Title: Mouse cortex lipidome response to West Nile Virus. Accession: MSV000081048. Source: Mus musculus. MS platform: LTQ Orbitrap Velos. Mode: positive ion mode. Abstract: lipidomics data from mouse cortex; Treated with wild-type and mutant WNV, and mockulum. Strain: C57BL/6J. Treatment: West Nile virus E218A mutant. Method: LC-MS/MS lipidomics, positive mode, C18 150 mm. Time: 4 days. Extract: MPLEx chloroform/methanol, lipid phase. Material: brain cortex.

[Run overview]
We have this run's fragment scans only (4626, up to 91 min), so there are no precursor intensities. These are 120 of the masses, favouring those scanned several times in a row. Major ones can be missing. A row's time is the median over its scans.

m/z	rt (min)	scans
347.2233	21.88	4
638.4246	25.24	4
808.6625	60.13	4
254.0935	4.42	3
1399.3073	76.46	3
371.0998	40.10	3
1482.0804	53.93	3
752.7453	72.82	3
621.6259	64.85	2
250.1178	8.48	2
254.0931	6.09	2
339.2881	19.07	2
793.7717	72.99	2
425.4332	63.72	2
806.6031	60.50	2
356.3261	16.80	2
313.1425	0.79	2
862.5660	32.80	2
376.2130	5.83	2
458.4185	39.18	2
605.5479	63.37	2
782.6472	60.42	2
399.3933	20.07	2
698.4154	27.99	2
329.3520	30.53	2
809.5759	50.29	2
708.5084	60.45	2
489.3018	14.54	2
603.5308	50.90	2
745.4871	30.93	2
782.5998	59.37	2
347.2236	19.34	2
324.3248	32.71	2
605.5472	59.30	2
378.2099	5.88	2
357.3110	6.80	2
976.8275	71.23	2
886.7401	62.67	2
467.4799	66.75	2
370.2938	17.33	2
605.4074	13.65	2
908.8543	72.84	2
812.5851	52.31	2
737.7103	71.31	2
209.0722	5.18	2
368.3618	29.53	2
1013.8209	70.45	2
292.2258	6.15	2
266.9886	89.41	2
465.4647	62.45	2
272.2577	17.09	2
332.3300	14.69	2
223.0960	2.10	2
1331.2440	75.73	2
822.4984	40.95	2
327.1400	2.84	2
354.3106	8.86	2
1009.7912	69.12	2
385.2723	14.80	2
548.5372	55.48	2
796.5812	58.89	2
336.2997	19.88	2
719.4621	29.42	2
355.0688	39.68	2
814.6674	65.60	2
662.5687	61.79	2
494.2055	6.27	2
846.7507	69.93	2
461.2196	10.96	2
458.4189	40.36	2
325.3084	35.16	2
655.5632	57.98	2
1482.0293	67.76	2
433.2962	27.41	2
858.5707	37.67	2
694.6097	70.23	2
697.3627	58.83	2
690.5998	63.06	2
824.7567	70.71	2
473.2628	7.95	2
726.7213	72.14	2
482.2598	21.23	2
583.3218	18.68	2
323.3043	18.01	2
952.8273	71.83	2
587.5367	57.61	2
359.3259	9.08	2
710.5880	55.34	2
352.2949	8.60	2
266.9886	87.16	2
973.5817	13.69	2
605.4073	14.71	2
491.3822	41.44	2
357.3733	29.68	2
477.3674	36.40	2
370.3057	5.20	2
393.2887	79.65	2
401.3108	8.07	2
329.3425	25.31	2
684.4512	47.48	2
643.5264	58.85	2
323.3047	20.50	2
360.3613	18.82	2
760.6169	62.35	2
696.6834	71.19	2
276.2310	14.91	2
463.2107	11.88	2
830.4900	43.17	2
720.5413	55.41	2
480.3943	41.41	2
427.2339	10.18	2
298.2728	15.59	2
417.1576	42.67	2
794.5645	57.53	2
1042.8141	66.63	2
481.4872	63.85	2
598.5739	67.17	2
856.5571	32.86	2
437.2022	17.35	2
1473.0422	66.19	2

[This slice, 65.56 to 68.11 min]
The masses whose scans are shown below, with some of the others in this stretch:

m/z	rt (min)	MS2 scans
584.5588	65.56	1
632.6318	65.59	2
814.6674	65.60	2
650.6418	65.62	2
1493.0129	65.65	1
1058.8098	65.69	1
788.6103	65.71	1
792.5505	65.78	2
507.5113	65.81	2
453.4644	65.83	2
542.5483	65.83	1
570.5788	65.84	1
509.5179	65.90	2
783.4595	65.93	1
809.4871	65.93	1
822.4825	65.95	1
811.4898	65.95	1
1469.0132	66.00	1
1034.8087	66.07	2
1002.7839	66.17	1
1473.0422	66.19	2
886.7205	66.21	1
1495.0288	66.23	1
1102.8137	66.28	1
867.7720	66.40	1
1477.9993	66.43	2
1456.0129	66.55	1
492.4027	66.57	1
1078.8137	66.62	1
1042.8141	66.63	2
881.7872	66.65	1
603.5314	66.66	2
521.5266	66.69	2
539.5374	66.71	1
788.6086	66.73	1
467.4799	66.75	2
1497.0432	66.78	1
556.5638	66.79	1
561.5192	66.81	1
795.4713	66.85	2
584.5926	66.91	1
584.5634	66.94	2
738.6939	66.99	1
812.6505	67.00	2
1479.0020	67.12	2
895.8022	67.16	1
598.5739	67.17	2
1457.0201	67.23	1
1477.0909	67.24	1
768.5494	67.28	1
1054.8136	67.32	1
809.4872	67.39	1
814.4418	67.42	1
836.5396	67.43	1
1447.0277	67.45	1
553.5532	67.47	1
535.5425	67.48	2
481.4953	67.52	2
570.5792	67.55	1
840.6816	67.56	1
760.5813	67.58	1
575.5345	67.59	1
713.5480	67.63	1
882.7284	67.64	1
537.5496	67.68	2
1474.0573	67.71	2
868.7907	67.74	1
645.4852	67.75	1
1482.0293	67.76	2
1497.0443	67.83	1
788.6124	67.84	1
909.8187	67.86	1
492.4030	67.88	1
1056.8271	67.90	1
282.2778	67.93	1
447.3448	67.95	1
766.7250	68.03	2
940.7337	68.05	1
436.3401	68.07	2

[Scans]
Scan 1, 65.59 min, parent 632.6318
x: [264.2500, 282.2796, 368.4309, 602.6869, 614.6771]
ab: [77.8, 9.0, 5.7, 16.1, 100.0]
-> Composition C42H82NO2+; not identified further. This scan alone may not settle the call. Some main peaks are unassigned, so the spectrum may be mixed.

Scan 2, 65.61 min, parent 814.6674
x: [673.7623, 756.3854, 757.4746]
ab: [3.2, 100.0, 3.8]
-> Best ion formula, uncertain: C54H88NO4+. This scan alone may not settle the call. Some main peaks are unassigned, so the spectrum may be mixed.

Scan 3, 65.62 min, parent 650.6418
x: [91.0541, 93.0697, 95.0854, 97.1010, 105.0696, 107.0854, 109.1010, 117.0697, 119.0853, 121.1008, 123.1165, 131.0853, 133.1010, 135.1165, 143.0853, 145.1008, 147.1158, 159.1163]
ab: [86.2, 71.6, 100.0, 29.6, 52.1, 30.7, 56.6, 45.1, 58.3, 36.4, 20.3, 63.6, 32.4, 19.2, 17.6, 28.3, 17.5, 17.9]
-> Ranked ion formulas (unconfirmed): C42H84NO3+ 0.85. Top candidate: [M+H]+ of C42H83NO3. Assuming C42H84NO3+: assigned product ions: 131.0853 C10H11+, 95.0854 C7H11+, 93.0697 C7H9+, 91.0541 C7H7+.

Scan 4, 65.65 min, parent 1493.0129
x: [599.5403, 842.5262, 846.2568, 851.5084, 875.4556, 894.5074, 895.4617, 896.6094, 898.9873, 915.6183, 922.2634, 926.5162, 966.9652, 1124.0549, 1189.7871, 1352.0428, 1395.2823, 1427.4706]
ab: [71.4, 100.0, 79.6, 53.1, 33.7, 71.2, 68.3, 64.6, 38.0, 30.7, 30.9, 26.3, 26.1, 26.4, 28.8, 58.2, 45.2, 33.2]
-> Best ion formula, uncertain: C83H148NO17P2+. Some main peaks are unassigned, so the spectrum may be mixed.

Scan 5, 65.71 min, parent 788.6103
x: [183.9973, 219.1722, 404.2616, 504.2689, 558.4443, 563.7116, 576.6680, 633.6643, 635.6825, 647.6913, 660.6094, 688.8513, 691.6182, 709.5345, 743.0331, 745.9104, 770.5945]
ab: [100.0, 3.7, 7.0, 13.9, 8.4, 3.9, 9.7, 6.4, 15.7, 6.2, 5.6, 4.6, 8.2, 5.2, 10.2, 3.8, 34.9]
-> Best ion formula, uncertain: C44H87NO8P+. This scan alone may not settle the call. Some main peaks are unassigned, so the spectrum may be mixed.

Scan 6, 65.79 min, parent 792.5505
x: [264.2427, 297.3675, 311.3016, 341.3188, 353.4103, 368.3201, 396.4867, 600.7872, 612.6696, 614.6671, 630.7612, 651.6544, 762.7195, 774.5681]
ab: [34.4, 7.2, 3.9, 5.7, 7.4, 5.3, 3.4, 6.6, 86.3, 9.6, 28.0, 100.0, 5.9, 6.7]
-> Best ion formula, uncertain: C45H79NO8P+. Some main peaks are unassigned, so the spectrum may be mixed.

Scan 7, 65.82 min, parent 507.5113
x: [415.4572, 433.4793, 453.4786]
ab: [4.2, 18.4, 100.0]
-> Best ion formula, uncertain: C34H67O2+. This scan alone may not settle the call.

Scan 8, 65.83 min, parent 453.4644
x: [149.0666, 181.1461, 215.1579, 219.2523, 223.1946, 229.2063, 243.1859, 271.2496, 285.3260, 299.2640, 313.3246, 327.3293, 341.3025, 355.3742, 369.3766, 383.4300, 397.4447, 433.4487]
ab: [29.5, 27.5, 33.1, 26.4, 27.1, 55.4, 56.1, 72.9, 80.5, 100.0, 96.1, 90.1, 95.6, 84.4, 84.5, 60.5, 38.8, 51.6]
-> Best ion formula, uncertain: C30H61O2+. Some main peaks are unassigned, so the spectrum may be mixed.

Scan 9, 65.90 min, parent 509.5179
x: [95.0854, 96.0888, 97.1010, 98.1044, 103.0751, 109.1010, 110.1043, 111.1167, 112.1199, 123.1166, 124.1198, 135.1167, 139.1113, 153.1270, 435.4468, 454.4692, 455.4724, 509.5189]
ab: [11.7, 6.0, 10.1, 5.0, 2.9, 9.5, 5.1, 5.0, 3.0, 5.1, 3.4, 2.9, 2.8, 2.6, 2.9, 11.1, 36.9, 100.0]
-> By mass alone: 123.1166 C9H15+, 111.1167 C8H15+, 109.1010 C8H13+, 97.1010 C7H13+, 95.0854 C7H11+.

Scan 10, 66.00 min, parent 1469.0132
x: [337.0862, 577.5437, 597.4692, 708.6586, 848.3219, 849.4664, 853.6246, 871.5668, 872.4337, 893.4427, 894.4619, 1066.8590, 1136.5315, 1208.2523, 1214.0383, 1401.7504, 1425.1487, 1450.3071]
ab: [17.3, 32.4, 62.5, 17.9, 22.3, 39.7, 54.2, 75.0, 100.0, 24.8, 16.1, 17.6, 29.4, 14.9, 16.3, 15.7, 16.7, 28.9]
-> Best ion formula, uncertain: C81H148NO17P2+. Some main peaks are unassigned, so the spectrum may be mixed.

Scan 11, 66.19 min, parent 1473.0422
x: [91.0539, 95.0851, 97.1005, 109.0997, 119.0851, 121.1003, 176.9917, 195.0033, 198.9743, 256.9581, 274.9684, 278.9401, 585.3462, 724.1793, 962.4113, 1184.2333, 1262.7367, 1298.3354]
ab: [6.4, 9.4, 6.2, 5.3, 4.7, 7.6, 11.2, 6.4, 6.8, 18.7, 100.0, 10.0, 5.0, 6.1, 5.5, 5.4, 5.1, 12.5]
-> By mass alone: 121.1003 C9H13+, 97.1005 C7H13+, 95.0851 C7H11+, 91.0539 C7H7+.

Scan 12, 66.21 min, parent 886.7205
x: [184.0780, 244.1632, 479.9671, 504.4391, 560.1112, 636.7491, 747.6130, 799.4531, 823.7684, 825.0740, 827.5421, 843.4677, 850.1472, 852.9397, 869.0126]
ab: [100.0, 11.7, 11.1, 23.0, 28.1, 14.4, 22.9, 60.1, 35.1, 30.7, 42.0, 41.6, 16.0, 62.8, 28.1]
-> Best ion formula, uncertain: C51H101NO8P+.

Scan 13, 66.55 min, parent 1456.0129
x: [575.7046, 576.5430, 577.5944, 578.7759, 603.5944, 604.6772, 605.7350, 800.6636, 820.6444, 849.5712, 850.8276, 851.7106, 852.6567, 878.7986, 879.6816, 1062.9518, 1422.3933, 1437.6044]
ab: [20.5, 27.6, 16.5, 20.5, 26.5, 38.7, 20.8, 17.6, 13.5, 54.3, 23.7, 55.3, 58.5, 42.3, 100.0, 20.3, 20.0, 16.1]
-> Best ion formula, uncertain: C81H149O17P2+. Another ion of the same compound would help confirm this. Some main peaks are unassigned, so the spectrum may be mixed.

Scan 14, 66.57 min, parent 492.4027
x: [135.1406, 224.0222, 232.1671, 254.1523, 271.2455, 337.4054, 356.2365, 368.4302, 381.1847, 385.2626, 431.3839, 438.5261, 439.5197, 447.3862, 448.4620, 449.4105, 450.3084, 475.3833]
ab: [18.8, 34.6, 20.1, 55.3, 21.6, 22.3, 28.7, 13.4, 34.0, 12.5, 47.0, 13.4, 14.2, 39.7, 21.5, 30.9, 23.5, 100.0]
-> Best ion formula, uncertain: C30H54NO4+.

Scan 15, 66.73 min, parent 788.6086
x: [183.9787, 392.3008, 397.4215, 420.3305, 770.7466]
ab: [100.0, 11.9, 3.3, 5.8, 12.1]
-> Best ion formula, uncertain: C44H87NO8P+. (p = 0.51)

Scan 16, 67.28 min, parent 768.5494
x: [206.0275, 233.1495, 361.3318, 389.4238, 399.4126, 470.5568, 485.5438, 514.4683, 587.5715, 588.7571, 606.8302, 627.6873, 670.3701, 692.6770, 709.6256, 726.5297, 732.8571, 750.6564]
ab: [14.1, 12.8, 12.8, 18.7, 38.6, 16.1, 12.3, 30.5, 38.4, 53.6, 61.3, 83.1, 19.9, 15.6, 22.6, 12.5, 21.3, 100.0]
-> Best ion formula, uncertain: C43H79NO8P+.

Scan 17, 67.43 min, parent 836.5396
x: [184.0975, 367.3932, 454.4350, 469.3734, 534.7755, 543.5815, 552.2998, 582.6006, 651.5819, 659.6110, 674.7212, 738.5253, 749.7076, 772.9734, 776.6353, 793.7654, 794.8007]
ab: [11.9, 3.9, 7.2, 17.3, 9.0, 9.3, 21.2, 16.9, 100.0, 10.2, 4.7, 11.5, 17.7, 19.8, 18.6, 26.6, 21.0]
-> Composition C46H79NO10P+; not identified further. This scan alone may not settle the call.

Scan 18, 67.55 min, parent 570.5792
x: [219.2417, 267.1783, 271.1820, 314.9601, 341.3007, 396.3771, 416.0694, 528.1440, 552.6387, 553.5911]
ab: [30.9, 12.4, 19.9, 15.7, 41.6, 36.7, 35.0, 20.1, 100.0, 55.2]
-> Best ion formula, uncertain: C36H76NO3+. This scan alone may not settle the call.

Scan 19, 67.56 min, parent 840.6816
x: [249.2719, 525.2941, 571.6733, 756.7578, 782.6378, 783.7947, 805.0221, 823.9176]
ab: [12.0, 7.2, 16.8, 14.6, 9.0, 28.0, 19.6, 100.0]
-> Best ion formula, uncertain: C49H95NO7P+.

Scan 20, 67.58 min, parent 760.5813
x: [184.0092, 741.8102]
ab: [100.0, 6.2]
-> Best ion formula, uncertain: C42H83NO8P+. This scan alone may not settle the call.

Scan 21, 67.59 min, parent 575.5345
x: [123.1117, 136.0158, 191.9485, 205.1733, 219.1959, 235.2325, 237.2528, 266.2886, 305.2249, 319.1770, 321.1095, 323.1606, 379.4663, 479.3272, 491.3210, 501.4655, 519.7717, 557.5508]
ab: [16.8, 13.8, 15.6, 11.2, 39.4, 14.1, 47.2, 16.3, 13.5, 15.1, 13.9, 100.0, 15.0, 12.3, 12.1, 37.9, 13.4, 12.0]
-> Best ion formula, uncertain: C36H72NaO3+. Another ion of the same compound would help confirm this.

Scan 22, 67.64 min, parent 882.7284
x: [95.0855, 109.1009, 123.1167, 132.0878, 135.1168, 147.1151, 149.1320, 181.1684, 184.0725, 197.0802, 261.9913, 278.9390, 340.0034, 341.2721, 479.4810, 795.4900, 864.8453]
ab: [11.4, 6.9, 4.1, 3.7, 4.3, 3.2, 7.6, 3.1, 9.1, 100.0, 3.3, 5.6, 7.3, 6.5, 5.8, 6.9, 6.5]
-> Fragment formulas: 479.4810 C32H63O2+, 197.0802 C10H13O4+, 149.1320 C11H17+, 135.1168 C10H15+, 109.1009 C8H13+, 95.0855 C7H11+. Tentatively Ubiquinol, COc1c(O)c(C)c(CC=C(C)CCC=C(C)CCC=C(C)CCC=C(C)CCC=C(C)CCC=C(C)CCC=C(C)CCC=C(C)CCC=C(C)CCC=C(C)C)c(O)c1OC (C59H92O4, [M+NH4]+). (p = 0.70).
Chance of each structure for C59H92O4 [M+NH4]+: 70% Ubiquinol, COc1c(O)c(C)c(CC=C(C)CCC=C(C)CCC=C(C)CCC=C(C)CCC=C(C)CCC=C(C)CCC=C(C)CCC=C(C)CCC=C(C)CCC=C(C)C)c(O)c1OC; 30% not listed

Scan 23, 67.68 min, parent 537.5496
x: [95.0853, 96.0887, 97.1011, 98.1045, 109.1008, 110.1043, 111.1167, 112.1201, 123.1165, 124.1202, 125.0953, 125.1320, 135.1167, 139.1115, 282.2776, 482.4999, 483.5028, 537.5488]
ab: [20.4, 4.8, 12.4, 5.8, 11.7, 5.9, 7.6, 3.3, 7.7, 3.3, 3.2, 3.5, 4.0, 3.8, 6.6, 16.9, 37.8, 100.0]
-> By mass alone: 123.1165 C9H15+, 111.1167 C8H15+, 109.1008 C8H13+, 97.1011 C7H13+, 95.0853 C7H11+.

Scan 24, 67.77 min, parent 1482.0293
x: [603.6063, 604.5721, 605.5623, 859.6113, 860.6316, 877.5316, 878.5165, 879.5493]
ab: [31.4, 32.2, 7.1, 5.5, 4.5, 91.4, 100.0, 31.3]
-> Best ion formula, uncertain: C81H150NaO17P2+. The selected precursor is its M+2 isotope peak.

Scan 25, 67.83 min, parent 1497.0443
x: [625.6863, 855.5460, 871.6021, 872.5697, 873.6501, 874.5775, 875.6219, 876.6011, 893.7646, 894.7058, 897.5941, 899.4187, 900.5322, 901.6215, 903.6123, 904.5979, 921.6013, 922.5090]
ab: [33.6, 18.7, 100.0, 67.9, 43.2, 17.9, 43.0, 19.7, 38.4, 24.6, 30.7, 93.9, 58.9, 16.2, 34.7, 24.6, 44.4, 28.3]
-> Best ion formula, uncertain: C81H153NNaO17P2+. Another ion of the same compound would help confirm this. Some main peaks are unassigned, so the spectrum may be mixed.

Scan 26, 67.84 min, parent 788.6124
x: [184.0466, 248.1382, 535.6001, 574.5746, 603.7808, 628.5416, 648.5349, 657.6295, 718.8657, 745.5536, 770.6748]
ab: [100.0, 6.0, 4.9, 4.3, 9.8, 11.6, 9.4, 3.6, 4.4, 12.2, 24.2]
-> Best ion formula, uncertain: C44H87NO8P+.

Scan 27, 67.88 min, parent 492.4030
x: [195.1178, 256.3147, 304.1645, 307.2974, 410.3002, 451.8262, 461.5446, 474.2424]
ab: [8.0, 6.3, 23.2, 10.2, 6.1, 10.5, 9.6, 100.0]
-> Best ion formula, uncertain: C30H54NO4+. This scan alone may not settle the call.

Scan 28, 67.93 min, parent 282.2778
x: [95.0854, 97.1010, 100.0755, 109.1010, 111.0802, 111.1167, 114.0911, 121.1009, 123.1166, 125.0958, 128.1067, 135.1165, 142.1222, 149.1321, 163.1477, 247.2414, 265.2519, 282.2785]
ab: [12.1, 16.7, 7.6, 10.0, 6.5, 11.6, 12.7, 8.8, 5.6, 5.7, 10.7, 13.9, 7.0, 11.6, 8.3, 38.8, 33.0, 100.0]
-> Neutral losses: NH3 to 265.2519, H2O + NH3 to 247.2414. Assigned ions: 265.2519 C18H33O+, 247.2414 C18H31+. A weak lead: FA 18:1 amide, C18H35NO, [M+H]+. (p = 0.53)

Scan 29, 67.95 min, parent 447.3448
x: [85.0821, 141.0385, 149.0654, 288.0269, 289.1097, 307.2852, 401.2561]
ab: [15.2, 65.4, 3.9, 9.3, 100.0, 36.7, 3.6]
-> Best ion formula, uncertain: C28H47O4+. This scan alone may not settle the call. Some main peaks are unassigned, so the spectrum may be mixed.

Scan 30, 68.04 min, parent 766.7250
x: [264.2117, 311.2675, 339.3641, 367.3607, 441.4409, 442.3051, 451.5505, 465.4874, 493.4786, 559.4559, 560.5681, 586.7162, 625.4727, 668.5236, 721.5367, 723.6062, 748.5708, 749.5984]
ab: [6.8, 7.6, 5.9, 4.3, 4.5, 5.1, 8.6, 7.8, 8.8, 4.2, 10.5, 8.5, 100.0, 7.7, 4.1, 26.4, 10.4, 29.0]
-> Best ion formula, uncertain: C48H96NO5+. Some main peaks are unassigned, so the spectrum may be mixed.

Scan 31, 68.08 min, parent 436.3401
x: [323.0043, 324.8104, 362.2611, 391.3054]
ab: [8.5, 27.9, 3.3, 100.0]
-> Best ion formula, uncertain: C26H46NO4+. This scan alone may not settle the call.

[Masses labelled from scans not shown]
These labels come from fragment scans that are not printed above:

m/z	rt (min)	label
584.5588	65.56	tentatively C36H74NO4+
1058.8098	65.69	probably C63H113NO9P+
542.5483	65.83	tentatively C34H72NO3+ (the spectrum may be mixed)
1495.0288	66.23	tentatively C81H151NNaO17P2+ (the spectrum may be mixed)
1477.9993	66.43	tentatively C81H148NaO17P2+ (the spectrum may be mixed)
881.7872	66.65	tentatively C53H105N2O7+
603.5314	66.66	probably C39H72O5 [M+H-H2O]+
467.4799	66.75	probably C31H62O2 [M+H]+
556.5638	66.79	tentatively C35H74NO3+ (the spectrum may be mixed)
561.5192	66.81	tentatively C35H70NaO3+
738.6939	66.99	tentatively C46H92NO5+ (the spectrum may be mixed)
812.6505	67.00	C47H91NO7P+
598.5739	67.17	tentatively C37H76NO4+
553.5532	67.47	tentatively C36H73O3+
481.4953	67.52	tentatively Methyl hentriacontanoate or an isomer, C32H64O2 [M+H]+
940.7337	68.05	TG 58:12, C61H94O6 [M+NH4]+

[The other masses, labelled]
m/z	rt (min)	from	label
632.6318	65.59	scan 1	probably C42H82NO2+ (the spectrum may be mixed)
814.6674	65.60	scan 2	tentatively C54H88NO4+ (the spectrum may be mixed)
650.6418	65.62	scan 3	unassigned
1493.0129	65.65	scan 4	tentatively C83H148NO17P2+ (the spectrum may be mixed)
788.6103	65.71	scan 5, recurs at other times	tentatively C44H87NO8P+ (the spectrum may be mixed) (perhaps background, or a peak's tail)
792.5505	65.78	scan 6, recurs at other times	tentatively C45H79NO8P+ (the spectrum may be mixed) (perhaps background, or a peak's tail)
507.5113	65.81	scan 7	tentatively C34H67O2+
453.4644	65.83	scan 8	tentatively C30H61O2+ (the spectrum may be mixed)
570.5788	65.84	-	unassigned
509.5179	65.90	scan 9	unassigned
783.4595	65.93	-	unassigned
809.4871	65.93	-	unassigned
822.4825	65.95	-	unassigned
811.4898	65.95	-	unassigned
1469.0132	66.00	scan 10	tentatively C81H148NO17P2+ (the spectrum may be mixed)
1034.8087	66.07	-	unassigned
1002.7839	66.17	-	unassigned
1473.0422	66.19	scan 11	unassigned
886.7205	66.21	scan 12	tentatively C51H101NO8P+
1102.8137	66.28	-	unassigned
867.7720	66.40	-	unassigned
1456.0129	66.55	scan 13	tentatively C81H149O17P2+ (the spectrum may be mixed)
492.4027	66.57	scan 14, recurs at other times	tentatively C30H54NO4+ (perhaps background, or a peak's tail)
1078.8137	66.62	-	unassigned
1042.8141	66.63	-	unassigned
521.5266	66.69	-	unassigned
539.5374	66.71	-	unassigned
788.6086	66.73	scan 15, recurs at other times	tentatively C44H87NO8P+ (perhaps background, or a peak's tail)
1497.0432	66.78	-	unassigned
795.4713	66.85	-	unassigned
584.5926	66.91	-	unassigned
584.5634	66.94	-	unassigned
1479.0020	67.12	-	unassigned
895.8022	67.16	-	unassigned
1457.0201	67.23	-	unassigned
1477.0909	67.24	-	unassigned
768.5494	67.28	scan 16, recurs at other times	tentatively C43H79NO8P+ (perhaps background, or a peak's tail)
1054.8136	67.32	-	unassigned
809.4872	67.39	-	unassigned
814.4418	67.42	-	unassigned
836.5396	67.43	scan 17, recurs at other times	probably C46H79NO10P+ (perhaps background, or a peak's tail)
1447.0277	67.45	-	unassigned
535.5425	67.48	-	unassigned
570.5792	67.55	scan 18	tentatively C36H76NO3+
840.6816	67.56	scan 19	tentatively C49H95NO7P+
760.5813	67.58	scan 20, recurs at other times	tentatively C42H83NO8P+ (perhaps background, or a peak's tail)
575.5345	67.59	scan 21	tentatively C36H72NaO3+
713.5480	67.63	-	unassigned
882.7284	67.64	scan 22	tentatively Ubiquinol, C59H92O4 [M+NH4]+
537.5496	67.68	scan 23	unassigned
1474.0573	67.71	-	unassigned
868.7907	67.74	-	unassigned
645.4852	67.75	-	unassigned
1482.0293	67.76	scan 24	perhaps an isotope peak of C81H150NaO17P2+
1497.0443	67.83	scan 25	tentatively C81H153NNaO17P2+ (the spectrum may be mixed)
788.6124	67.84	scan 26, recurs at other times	tentatively C44H87NO8P+ (perhaps background, or a peak's tail)
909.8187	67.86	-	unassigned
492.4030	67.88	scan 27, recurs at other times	tentatively C30H54NO4+ (perhaps background, or a peak's tail)
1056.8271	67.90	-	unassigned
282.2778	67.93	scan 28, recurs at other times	tentatively FA 18:1 amide, C18H35NO [M+H]+, usually a lab contaminant (perhaps background, or a peak's tail)
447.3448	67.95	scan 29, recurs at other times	tentatively C28H47O4+ (the spectrum may be mixed) (perhaps background, or a peak's tail)
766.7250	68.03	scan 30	tentatively C48H96NO5+ (the spectrum may be mixed)
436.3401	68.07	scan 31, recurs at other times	tentatively C26H46NO4+ (perhaps background, or a peak's tail)